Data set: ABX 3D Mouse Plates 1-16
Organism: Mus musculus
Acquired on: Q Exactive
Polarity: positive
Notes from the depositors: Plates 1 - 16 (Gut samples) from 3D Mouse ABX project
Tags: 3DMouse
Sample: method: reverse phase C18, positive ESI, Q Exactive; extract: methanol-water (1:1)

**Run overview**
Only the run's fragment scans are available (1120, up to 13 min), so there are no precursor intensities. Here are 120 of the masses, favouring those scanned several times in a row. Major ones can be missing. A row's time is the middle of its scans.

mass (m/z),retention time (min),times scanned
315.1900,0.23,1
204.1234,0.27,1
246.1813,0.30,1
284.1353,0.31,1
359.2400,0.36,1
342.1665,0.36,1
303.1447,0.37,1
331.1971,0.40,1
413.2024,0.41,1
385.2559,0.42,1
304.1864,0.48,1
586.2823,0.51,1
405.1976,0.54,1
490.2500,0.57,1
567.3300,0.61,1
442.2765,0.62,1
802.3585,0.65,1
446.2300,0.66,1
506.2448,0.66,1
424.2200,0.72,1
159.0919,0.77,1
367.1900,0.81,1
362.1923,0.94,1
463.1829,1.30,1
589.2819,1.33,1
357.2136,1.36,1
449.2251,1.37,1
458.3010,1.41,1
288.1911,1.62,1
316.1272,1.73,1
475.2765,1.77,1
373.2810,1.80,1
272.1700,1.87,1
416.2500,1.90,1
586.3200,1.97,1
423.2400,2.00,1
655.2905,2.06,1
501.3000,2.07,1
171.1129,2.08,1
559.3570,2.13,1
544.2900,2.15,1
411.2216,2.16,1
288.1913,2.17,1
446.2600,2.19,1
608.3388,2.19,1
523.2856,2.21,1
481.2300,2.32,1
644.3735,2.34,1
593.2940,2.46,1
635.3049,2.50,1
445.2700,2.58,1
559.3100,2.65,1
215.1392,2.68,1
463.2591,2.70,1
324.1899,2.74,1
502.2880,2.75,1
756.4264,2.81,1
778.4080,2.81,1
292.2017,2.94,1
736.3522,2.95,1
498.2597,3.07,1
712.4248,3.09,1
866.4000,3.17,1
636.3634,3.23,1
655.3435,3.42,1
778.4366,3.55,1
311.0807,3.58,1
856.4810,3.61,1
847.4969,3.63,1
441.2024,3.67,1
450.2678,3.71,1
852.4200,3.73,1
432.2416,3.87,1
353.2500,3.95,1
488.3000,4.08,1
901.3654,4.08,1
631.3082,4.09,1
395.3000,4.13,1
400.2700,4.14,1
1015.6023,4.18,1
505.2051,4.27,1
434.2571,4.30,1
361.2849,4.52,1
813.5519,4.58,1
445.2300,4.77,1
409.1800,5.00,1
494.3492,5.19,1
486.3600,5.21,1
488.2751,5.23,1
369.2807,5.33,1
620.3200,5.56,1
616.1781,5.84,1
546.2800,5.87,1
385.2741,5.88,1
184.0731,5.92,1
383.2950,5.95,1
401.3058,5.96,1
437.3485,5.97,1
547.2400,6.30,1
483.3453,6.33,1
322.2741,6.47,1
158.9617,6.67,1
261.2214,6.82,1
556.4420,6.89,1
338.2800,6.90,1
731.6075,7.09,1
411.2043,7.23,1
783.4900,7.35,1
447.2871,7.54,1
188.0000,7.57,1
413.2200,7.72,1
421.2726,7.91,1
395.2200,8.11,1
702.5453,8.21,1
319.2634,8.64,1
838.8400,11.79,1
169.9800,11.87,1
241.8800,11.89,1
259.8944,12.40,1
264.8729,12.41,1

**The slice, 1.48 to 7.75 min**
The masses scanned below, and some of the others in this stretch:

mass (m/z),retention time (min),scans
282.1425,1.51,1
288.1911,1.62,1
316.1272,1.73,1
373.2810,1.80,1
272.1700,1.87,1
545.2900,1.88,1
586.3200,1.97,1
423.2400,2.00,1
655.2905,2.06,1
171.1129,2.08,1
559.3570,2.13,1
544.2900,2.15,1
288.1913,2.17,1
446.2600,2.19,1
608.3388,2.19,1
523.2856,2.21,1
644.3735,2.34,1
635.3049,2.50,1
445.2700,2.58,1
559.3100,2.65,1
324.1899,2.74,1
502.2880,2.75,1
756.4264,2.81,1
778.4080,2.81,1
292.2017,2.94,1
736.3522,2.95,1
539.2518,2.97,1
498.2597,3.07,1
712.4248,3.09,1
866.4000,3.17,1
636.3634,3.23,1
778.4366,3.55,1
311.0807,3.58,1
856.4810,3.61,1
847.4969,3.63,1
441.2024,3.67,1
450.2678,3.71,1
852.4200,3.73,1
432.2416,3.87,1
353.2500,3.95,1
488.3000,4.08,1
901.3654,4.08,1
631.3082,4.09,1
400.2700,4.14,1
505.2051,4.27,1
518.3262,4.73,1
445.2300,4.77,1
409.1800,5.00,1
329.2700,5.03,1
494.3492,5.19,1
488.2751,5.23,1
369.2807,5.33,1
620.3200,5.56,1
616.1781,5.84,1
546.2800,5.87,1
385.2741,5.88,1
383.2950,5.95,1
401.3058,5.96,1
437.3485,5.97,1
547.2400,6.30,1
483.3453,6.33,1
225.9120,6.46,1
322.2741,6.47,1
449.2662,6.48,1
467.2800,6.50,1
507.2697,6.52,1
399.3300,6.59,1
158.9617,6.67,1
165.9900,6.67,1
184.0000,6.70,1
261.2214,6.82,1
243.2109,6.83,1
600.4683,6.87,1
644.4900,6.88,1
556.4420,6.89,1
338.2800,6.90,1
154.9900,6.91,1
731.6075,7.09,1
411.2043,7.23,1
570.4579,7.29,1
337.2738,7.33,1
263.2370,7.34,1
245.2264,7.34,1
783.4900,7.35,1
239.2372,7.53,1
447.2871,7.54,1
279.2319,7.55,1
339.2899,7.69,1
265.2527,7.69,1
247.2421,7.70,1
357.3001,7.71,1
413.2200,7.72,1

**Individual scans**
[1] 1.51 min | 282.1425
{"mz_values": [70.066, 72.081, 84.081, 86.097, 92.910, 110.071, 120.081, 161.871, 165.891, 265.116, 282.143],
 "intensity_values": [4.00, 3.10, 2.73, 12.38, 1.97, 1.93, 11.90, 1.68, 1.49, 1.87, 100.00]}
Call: Likely formula C11H21N3O4 ([M+Na]+, ion C11H21N3NaO4+). This ion alone may not settle the call. (p = 0.91).
Assigned peaks:
70.066 C4H8N+
72.081 C4H10N+
84.081 C5H10N+
86.097 C5H12N+
120.081 C8H10N+
265.116 C11H18N2NaO4+ loss of NH3
282.143 precursor

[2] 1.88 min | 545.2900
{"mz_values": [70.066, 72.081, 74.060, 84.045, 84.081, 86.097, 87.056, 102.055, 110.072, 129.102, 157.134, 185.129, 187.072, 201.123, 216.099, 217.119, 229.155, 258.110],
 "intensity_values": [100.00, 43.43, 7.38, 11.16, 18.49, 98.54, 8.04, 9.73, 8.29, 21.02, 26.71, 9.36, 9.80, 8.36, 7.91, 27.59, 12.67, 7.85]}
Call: Likely formula C23H40N6O9 ([M+H]+, ion C23H41N6O9+). (p = 0.91). Likely class: Polypeptides.
Assigned peaks:
70.066 C4H8N+
72.081 C4H10N+
74.060 C3H8NO+
84.045 C4H6NO+
84.081 C5H10N+
86.097 C5H12N+
87.056 C3H7N2O+
102.055 C4H8NO2+
110.072 C5H8N3+
157.134 C8H17N2O+
185.129 C9H17N2O2+
201.123 C9H17N2O3+
216.099 C8H14N3O4+
217.119 C9H17N2O4+
229.155 C11H21N2O3+

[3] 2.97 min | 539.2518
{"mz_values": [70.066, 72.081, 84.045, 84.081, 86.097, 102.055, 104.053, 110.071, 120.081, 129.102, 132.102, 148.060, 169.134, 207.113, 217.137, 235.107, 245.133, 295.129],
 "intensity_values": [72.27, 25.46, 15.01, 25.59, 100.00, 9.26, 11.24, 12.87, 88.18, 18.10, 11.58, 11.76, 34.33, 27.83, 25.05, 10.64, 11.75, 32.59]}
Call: Likely formula C25H38N4O7S ([M+H]+, ion C25H39N4O7S+). (p = 0.99). Likely class: Polypeptides.
Chance of each structure for C25H38N4O7S [M+H]+:
CCC(C)C(N)C(=O)NC(CCSC)C(=O)NC(Cc1ccccc1)C(=O)NC(CCC(=O)O)C(=O)O (in silico) 0.10
CSCCC(NC(=O)C(N)CC(C)C)C(=O)NC(Cc1ccccc1)C(=O)NC(CCC(=O)O)C(=O)O (in silico) 0.07
other 0.83
Assigned peaks:
70.066 C4H8N+
72.081 C4H10N+
84.045 C4H6NO+
84.081 C5H10N+
86.097 C5H12N+
102.055 C4H8NO2+
104.053 C4H10NS+
110.071 C5H8N3+
120.081 C8H10N+
132.102 C6H14NO2+
148.060 C5H10NO4+
169.134 C9H17N2O+
207.113 C11H15N2O2+
217.137 C10H21N2OS+
235.107 C12H15N2O3+
295.129 C14H19N2O5+

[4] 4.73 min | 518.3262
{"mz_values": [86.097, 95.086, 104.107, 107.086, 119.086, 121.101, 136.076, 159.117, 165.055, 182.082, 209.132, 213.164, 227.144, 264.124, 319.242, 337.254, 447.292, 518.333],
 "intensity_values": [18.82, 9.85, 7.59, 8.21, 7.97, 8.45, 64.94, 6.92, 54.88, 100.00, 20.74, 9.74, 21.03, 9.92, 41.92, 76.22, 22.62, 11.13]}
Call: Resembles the [M+H-2H2O]+ spectrum of Tyr-HDCA (CC(CCC(=O)NC(Cc1ccc(O)cc1)C(=O)O)C1CCC2C3CC(O)C4CC(O)CCC4(C)C3CCC12C, m/z 520.3421); the precursor differs by -H2. That gives C33H44NO4+. The formula is firmer than the structure.
Assigned peaks:
95.086 C7H11+
107.086 C8H11+
119.086 C9H11+
121.101 C9H13+
136.076 C8H10NO+
159.117 C12H15+
165.055 C9H9O3+
182.082 C9H12NO3+
209.132 C16H17+
213.164 C16H21+
227.144 C16H19O+
264.124 C14H18NO4+
319.242 C24H31+
337.254 C24H33O+
518.333 precursor

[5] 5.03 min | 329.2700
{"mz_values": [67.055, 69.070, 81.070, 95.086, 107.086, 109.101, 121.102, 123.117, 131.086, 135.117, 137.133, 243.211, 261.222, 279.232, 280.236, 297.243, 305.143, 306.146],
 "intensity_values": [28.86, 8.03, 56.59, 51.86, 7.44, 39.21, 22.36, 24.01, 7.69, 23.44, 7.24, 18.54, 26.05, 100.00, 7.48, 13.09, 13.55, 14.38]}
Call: Likely formula C19H36O4 ([M+H]+, ion C19H37O4+). (p = 0.84).
Assigned peaks:
67.055 C5H7+
69.070 C5H9+
81.070 C6H9+
95.086 C7H11+
107.086 C8H11+
109.101 C8H13+
121.102 C9H13+
123.117 C9H15+
131.086 C10H11+
135.117 C10H15+
137.133 C10H17+
243.211 C18H27+
261.222 C18H29O+
279.232 C18H31O2+
297.243 C18H33O3+ loss of CH4O

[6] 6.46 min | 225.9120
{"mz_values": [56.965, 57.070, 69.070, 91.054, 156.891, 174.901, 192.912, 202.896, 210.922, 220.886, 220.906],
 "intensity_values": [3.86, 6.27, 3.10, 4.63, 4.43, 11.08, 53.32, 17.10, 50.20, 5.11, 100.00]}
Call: Likely inorganic or metal-containing ion. (p = 0.80)

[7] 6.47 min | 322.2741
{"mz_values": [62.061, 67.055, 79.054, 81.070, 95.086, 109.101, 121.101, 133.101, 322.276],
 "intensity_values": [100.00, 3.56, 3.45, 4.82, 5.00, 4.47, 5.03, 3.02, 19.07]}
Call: A weak lead: NAE 18:3, C20H35NO2, [M+H]+. (p = 0.94).
Assigned peaks:
62.061 C2H8NO+
81.070 C6H9+
95.086 C7H11+
109.101 C8H13+
121.101 C9H13+
322.276 precursor

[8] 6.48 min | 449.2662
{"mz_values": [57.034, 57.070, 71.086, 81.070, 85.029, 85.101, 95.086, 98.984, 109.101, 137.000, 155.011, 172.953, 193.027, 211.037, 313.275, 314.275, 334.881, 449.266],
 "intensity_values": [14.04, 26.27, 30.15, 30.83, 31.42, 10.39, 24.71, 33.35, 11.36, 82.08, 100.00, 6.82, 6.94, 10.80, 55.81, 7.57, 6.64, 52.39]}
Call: Tentative composition C22H42O7P+. This ion alone may not settle the call. (p = 0.71).
Assigned peaks:
57.034 C3H5O+
57.070 C4H9+
71.086 C5H11+
81.070 C6H9+
85.029 C4H5O2+
85.101 C6H13+
95.086 C7H11+
98.984 H4O4P+
109.101 C8H13+
137.000 C3H6O4P+
155.011 C3H8O5P+
193.027 C6H10O5P+
211.037 C6H12O6P+
313.275 C19H37O3+
449.266 precursor

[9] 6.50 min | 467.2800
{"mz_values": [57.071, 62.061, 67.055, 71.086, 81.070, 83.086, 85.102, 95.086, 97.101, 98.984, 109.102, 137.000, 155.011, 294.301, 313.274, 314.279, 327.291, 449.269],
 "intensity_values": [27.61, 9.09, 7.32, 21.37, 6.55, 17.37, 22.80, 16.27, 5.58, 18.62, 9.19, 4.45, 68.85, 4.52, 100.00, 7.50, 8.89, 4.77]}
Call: Tentative composition C22H44O8P+. (p = 0.68). Likely class: Glycerophospholipids.
Assigned peaks:
57.071 C4H9+
67.055 C5H7+
71.086 C5H11+
81.070 C6H9+
83.086 C6H11+
85.102 C6H13+
95.086 C7H11+
97.101 C7H13+
98.984 H4O4P+
109.102 C8H13+
137.000 C3H6O4P+
155.011 C3H8O5P+
313.274 C19H37O3+
327.291 C20H39O3+
449.269 C22H42O7P+ loss of H2O

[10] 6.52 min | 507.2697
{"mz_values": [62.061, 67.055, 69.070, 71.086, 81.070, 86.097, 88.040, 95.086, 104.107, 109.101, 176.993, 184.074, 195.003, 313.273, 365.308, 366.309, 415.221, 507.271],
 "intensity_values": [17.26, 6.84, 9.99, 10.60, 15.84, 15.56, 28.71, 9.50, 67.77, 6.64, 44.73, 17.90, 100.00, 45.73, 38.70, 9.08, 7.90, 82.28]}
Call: Fragments with one fitting formula: 109.101 C8H13+, 104.107 C5H14NO+, 95.086 C7H11+, 88.040 C3H6NO2+, 86.097 C5H12N+, 81.070 C6H9+, 71.086 C5H11+, 69.070 C5H9+, 67.055 C5H7+, 62.061 C2H8NO+.

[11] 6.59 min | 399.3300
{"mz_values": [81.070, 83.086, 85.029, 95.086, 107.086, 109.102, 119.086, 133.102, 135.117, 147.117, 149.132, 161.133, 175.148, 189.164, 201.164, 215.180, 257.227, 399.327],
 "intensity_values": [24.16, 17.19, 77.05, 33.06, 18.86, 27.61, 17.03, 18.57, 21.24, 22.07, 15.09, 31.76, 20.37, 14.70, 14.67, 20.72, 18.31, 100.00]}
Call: Fragments with one fitting formula: 161.133 C12H17+, 149.132 C11H17+, 147.117 C11H15+, 135.117 C10H15+, 133.102 C10H13+, 119.086 C9H11+, 109.102 C8H13+, 107.086 C8H11+, 95.086 C7H11+, 85.029 C4H5O2+, 83.086 C6H11+, 81.070 C6H9+. Formula candidates: C24H47O2S+, score 0.15.

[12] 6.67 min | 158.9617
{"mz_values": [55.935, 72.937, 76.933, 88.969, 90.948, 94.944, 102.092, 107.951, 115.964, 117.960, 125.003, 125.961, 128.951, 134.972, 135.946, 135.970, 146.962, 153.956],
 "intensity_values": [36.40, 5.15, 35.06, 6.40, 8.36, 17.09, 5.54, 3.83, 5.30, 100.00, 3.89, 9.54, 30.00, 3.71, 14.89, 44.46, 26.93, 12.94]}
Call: Likely salt cluster ion. (p = 0.80)

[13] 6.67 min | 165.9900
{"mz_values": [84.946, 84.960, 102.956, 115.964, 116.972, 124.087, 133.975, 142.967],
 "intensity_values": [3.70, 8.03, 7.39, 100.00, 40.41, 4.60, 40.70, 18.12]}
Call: Likely inorganic or metal-containing ion. (p = 0.80)

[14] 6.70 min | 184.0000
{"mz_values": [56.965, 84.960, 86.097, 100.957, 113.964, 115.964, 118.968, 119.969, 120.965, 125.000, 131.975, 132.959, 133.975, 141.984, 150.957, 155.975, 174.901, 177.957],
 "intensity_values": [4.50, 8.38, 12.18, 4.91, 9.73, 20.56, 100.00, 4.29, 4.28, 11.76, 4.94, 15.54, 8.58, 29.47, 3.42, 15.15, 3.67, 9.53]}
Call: Likely inorganic or metal-containing ion. (p = 0.80)

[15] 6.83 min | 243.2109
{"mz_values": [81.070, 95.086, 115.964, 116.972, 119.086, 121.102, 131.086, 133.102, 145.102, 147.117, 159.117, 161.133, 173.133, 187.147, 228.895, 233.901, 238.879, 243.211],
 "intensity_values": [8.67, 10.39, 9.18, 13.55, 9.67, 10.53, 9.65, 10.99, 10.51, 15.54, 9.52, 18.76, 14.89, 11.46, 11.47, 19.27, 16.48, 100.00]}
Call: The ion is C18H27+. This scan alone may not settle the call. (p = 0.97).
Assigned peaks:
81.070 C6H9+
95.086 C7H11+
119.086 C9H11+
121.102 C9H13+
131.086 C10H11+
133.102 C10H13+
145.102 C11H13+ loss of C7H14
147.117 C11H15+ loss of C7H12
159.117 C12H15+ loss of C6H12
161.133 C12H17+ loss of C6H10
173.133 C13H17+ loss of C5H10
243.211 precursor

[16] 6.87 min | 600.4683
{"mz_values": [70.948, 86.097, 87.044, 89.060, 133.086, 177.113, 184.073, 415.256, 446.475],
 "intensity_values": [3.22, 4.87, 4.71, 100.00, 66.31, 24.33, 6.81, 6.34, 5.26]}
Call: Likely Polidocanol, CCCCCCCCCCCCOCCOCCOCCOCCOCCOCCOCCOCCOCCO or a close isomer (C30H62O10, [M+NH4]+). (p = 0.85). Likely class: Organooxygen compounds.
Assigned peaks:
87.044 C4H7O2+
89.060 C4H9O2+
133.086 C6H13O3+
177.113 C8H17O4+
415.256 C18H39O10+

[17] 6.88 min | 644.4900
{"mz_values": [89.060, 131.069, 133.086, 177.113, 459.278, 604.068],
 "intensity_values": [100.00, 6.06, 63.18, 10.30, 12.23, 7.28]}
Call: Fragments with one fitting formula: 133.086 C6H13O3+, 89.060 C4H9O2+.

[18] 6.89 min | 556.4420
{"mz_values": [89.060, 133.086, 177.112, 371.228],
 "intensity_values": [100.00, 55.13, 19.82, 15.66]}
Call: Likely Octaethylene glycol monododecyl ether, CCCCCCCCCCCCOCCOCCOCCOCCOCCOCCOCCOCCO or a close isomer (C28H58O9, [M+NH4]+). (p = 0.75).
Assigned peaks:
89.060 C4H9O2+
133.086 C6H13O3+
177.112 C8H17O4+
371.228 C16H35O9+

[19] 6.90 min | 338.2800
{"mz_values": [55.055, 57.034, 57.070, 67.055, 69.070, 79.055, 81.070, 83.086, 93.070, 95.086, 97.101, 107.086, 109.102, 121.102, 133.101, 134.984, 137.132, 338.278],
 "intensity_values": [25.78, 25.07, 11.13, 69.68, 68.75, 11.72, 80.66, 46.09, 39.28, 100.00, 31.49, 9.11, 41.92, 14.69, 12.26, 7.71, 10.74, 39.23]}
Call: Fragments with one fitting formula: 137.132 C10H17+, 133.101 C10H13+, 121.102 C9H13+, 109.102 C8H13+, 107.086 C8H11+, 97.101 C7H13+, 95.086 C7H11+, 93.070 C7H9+, 83.086 C6H11+, 81.070 C6H9+, 79.055 C6H7+, 69.070 C5H9+, 67.055 C5H7+, 57.070 C4H9+, 57.034 C3H5O+, 55.055 C4H7+.

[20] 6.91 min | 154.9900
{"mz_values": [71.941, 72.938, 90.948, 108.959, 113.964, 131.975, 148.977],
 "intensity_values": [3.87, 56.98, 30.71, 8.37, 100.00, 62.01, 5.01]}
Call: Likely inorganic or metal-containing ion. (p = 0.80)

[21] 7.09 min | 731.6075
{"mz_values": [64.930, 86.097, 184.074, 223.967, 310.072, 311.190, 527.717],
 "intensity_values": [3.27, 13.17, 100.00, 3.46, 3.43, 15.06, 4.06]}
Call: [M+H]+ of SM 36:1;O2, C41H83N2O6P (rule-based lipid annotation).
Assigned peaks:
86.097 C5H12N+
184.074 C5H15NO4P+

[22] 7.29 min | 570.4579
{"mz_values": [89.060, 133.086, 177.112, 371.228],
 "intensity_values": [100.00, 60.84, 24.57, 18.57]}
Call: Likely formula C29H60O9 ([M+NH4]+, ion C29H64NO9+). (p = 0.96). Likely class: Organooxygen compounds.
Chance of each structure for C29H60O9 [M+NH4]+:
CCCCCCCCCCCC(C)OCCOCCOCCOCCOCCOCCOCCOCCO 0.26
CCCCCCCCCCCCCOCCOCCOCCOCCOCCOCCOCCOCCO 0.14
CCCCCCCCCCC(CC)OCCOCCOCCOCCOCCOCCOCCOCCO (in silico) 0.04
CCCCCCC(CCCCCC)OCCOCCOCCOCCOCCOCCOCCOCCO (in silico) 0.03
other 0.53
Assigned peaks:
89.060 C4H9O2+
133.086 C6H13O3+
177.112 C8H17O4+
371.228 C16H35O9+

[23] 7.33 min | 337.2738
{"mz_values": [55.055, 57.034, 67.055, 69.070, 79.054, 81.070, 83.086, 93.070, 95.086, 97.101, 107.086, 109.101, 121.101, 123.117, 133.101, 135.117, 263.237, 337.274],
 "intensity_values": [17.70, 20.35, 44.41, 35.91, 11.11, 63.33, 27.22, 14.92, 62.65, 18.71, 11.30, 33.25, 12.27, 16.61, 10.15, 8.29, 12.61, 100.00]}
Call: The ion is C21H37O3+. (p = 1.00).
Assigned peaks:
55.055 C4H7+
57.034 C3H5O+
67.055 C5H7+
69.070 C5H9+
79.054 C6H7+
81.070 C6H9+
83.086 C6H11+
93.070 C7H9+
95.086 C7H11+
97.101 C7H13+
107.086 C8H11+
109.101 C8H13+
121.101 C9H13+
123.117 C9H15+
133.101 C10H13+
135.117 C10H15+
263.237 C18H31O+ loss of C3H6O2
337.274 precursor

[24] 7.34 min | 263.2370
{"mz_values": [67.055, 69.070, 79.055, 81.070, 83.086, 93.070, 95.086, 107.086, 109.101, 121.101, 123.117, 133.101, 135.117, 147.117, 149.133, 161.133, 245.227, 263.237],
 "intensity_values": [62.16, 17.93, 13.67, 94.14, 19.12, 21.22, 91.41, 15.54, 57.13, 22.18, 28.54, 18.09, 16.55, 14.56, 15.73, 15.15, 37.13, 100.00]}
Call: The ion is C18H31O+. (p = 1.00). Likely class: Fatty Acyls.
Assigned peaks:
67.055 C5H7+
69.070 C5H9+
79.055 C6H7+
81.070 C6H9+
83.086 C6H11+
93.070 C7H9+
95.086 C7H11+
107.086 C8H11+
109.101 C8H13+
121.101 C9H13+
123.117 C9H15+
133.101 C10H13+
135.117 C10H15+
147.117 C11H15+
149.133 C11H17+
161.133 C12H17+
245.227 C18H29+ loss of H2O
263.237 precursor

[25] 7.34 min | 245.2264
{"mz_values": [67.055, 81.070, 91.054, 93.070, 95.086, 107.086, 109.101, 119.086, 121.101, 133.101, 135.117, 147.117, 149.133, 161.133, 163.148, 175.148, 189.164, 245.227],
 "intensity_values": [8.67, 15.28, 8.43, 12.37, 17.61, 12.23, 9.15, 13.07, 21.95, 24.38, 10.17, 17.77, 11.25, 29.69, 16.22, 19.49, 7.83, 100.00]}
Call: The ion is C18H29+. (p = 1.00).
Assigned peaks:
67.055 C5H7+
81.070 C6H9+
91.054 C7H7+
93.070 C7H9+
95.086 C7H11+
107.086 C8H11+
109.101 C8H13+
119.086 C9H11+
121.101 C9H13+
133.101 C10H13+
135.117 C10H15+
147.117 C11H15+ loss of C7H14
149.133 C11H17+ loss of C7H12
161.133 C12H17+ loss of C6H12
163.148 C12H19+ loss of C6H10
175.148 C13H19+ loss of C5H10
189.164 C14H21+ loss of C4H8
245.227 precursor

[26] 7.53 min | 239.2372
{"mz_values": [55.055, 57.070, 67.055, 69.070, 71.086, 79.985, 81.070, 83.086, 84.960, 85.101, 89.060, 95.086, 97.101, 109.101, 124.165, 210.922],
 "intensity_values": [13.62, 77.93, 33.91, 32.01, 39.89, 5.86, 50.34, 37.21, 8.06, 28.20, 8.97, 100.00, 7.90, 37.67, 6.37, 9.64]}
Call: The ion is C16H31O+. (p = 1.00). Likely class: Fatty Acyls.
Assigned peaks:
55.055 C4H7+
57.070 C4H9+
67.055 C5H7+
69.070 C5H9+
71.086 C5H11+
81.070 C6H9+
83.086 C6H11+
85.101 C6H13+
95.086 C7H11+
97.101 C7H13+
109.101 C8H13+

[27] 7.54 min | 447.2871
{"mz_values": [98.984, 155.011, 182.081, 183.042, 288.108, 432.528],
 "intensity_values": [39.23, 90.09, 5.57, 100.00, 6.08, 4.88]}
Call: The ion is C28H40NaO3+. This ion alone may not settle the call. (p = 0.93).
Assigned peaks:
183.042 C10H8NaO2+

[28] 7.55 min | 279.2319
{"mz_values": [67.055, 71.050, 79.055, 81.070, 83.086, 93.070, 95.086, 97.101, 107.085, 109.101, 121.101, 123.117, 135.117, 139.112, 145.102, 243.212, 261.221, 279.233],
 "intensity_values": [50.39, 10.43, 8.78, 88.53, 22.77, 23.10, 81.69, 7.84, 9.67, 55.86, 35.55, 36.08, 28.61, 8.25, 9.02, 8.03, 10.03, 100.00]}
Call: The ion is C18H31O2+. (p = 1.00). Likely class: Fatty Acyls.
Assigned peaks:
67.055 C5H7+
71.050 C4H7O+
79.055 C6H7+
81.070 C6H9+
83.086 C6H11+
93.070 C7H9+
95.086 C7H11+
97.101 C7H13+
107.085 C8H11+
109.101 C8H13+
121.101 C9H13+
123.117 C9H15+
135.117 C10H15+
139.112 C9H15O+
145.102 C11H13+
243.212 C18H27+ loss of 2 H2O
261.221 C18H29O+ loss of H2O
279.233 precursor

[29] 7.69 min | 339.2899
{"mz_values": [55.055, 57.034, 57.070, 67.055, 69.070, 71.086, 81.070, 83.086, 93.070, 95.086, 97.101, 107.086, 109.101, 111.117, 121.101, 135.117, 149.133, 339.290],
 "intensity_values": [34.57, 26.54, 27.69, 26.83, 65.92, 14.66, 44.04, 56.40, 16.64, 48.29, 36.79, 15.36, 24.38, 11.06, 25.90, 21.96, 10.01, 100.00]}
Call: The ion is C21H39O3+. (p = 1.00). Likely class: Glycerolipids.
Assigned peaks:
55.055 C4H7+
57.034 C3H5O+
57.070 C4H9+
67.055 C5H7+
69.070 C5H9+
71.086 C5H11+
81.070 C6H9+
83.086 C6H11+
93.070 C7H9+
95.086 C7H11+
97.101 C7H13+
107.086 C8H11+
109.101 C8H13+
111.117 C8H15+
121.101 C9H13+
135.117 C10H15+
149.133 C11H17+
339.290 precursor

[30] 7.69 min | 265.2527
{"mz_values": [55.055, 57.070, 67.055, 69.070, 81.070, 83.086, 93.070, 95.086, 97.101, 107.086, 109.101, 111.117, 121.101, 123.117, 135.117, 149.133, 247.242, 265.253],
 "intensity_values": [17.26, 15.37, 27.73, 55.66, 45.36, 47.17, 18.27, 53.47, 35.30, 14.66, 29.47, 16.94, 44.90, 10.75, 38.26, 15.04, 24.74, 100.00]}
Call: The ion is C18H33O+. (p = 1.00). Likely class: Fatty Acyls.
Assigned peaks:
55.055 C4H7+
57.070 C4H9+
67.055 C5H7+
69.070 C5H9+
81.070 C6H9+
83.086 C6H11+
93.070 C7H9+
95.086 C7H11+
97.101 C7H13+
107.086 C8H11+
109.101 C8H13+
111.117 C8H15+
121.101 C9H13+
123.117 C9H15+
135.117 C10H15+
149.133 C11H17+
247.242 C18H31+ loss of H2O
265.253 precursor

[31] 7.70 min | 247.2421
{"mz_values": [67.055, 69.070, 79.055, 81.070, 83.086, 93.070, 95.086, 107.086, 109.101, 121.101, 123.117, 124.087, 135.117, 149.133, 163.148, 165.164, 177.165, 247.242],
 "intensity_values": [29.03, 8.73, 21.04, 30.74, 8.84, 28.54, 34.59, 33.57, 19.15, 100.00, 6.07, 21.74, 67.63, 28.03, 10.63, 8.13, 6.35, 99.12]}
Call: The ion is C18H31+. (p = 1.00).
Assigned peaks:
67.055 C5H7+
69.070 C5H9+
79.055 C6H7+
81.070 C6H9+
83.086 C6H11+
93.070 C7H9+
95.086 C7H11+
107.086 C8H11+
109.101 C8H13+
121.101 C9H13+
123.117 C9H15+
135.117 C10H15+
149.133 C11H17+ loss of C7H14
163.148 C12H19+ loss of C6H12
165.164 C12H21+ loss of C6H10
177.165 C13H21+ loss of C5H10
247.242 precursor

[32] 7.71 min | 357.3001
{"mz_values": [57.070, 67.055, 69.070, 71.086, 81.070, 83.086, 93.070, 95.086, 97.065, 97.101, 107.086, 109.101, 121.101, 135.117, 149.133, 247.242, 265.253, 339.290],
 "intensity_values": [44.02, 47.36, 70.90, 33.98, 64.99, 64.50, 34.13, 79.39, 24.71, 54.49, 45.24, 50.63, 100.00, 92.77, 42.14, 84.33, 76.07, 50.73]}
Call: A weak lead: MG 18:1, C21H40O4, [M+H]+. (p = 0.51).
Assigned peaks:
57.070 C4H9+
67.055 C5H7+
69.070 C5H9+
71.086 C5H11+
81.070 C6H9+
83.086 C6H11+
93.070 C7H9+
95.086 C7H11+
97.065 C6H9O+
97.101 C7H13+
107.086 C8H11+
109.101 C8H13+
121.101 C9H13+
135.117 C10H15+
149.133 C11H17+
247.242 C18H31+
265.253 C18H33O+ loss of C3H8O3
339.290 C21H39O3+ loss of H2O

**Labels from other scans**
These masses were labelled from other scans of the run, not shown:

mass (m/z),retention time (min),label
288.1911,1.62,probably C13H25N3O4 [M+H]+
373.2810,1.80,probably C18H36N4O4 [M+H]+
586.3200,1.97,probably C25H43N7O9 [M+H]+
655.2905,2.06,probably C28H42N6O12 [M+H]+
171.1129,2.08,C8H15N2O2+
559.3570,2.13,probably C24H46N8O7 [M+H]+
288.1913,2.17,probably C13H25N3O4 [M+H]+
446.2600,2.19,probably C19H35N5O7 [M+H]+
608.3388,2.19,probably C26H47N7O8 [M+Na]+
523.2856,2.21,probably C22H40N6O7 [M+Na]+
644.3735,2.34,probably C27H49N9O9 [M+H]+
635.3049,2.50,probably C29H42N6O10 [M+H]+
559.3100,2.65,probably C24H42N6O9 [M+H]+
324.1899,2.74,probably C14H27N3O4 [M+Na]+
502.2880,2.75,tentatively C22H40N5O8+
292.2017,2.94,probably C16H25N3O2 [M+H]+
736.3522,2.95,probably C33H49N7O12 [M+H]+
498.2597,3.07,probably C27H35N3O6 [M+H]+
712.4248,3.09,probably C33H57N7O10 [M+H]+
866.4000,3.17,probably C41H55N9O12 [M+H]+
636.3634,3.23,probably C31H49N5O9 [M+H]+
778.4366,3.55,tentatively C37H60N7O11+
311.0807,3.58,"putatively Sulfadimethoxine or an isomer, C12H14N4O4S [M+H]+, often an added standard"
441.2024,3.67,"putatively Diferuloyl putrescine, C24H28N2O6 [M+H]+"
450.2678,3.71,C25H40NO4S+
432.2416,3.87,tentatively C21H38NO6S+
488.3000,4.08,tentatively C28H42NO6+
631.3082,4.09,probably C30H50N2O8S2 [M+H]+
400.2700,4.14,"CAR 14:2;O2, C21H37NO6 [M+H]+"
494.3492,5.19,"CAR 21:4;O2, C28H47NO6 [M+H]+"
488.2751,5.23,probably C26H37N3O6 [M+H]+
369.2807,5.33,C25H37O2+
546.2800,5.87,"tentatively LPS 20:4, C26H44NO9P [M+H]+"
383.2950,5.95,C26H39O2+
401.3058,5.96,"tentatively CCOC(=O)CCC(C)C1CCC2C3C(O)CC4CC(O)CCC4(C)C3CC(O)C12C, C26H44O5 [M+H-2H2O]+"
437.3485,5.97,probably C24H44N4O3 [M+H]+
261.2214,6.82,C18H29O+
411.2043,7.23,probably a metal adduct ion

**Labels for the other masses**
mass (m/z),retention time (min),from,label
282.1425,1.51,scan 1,probably C11H21N3O4 [M+Na]+
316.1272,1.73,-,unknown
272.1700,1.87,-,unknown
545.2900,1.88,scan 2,probably C23H40N6O9 [M+H]+
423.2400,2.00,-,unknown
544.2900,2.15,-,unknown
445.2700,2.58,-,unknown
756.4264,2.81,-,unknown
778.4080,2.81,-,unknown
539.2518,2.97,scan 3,probably C25H38N4O7S [M+H]+
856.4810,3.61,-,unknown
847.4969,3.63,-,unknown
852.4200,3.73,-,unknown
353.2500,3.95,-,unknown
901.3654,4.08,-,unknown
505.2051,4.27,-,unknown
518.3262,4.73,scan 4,C33H44NO4+
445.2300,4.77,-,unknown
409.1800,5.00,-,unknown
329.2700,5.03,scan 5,probably C19H36O4 [M+H]+
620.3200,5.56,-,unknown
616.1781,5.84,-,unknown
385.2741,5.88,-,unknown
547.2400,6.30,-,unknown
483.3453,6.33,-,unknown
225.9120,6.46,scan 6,probably an inorganic or metal-containing ion
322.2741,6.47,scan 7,"tentatively NAE 18:3, C20H35NO2 [M+H]+"
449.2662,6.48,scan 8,tentatively C22H42O7P+
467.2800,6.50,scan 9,tentatively C22H44O8P+
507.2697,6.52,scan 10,unknown
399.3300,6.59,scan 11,unknown
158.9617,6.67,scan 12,probably a salt cluster ion
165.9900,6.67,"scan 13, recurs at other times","probably an inorganic or metal-containing ion (perhaps background, or a peak's tail)"
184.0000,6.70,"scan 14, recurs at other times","probably an inorganic or metal-containing ion (perhaps background, or a peak's tail)"
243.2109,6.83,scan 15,probably C18H27+
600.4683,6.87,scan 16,"likely Polidocanol or an isomer, C30H62O10 [M+NH4]+, usually a lab contaminant"
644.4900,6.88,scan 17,unknown
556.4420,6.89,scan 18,"likely Octaethylene glycol monododecyl ether or an isomer, C28H58O9 [M+NH4]+, usually a lab contaminant"
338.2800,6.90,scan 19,unknown
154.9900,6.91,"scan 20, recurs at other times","probably an inorganic or metal-containing ion (perhaps background, or a peak's tail)"
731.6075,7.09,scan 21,"SM 36:1;O2, C41H83N2O6P [M+H]+"
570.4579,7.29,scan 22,probably C29H60O9 [M+NH4]+
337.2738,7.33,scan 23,C21H37O3+
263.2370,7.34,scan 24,C18H31O+
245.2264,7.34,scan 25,C18H29+
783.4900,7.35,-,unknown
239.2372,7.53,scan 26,C16H31O+
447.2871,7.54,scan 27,probably C28H40NaO3+
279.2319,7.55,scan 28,C18H31O2+
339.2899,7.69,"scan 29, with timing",probably [M+H-H2O]+ of the molecule that gives 357.3001 (tentatively MG 18:1)
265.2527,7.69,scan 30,C18H33O+
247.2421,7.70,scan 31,C18H31+
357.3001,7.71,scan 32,"tentatively MG 18:1, C21H40O4 [M+H]+"
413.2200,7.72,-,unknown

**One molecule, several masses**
- At 7.71 min, 2 masses probably come from one molecule, tentatively MG 18:1 (C21H40O4): 357.3001 [M+H]+ and 339.2899 [M+H-H2O]+.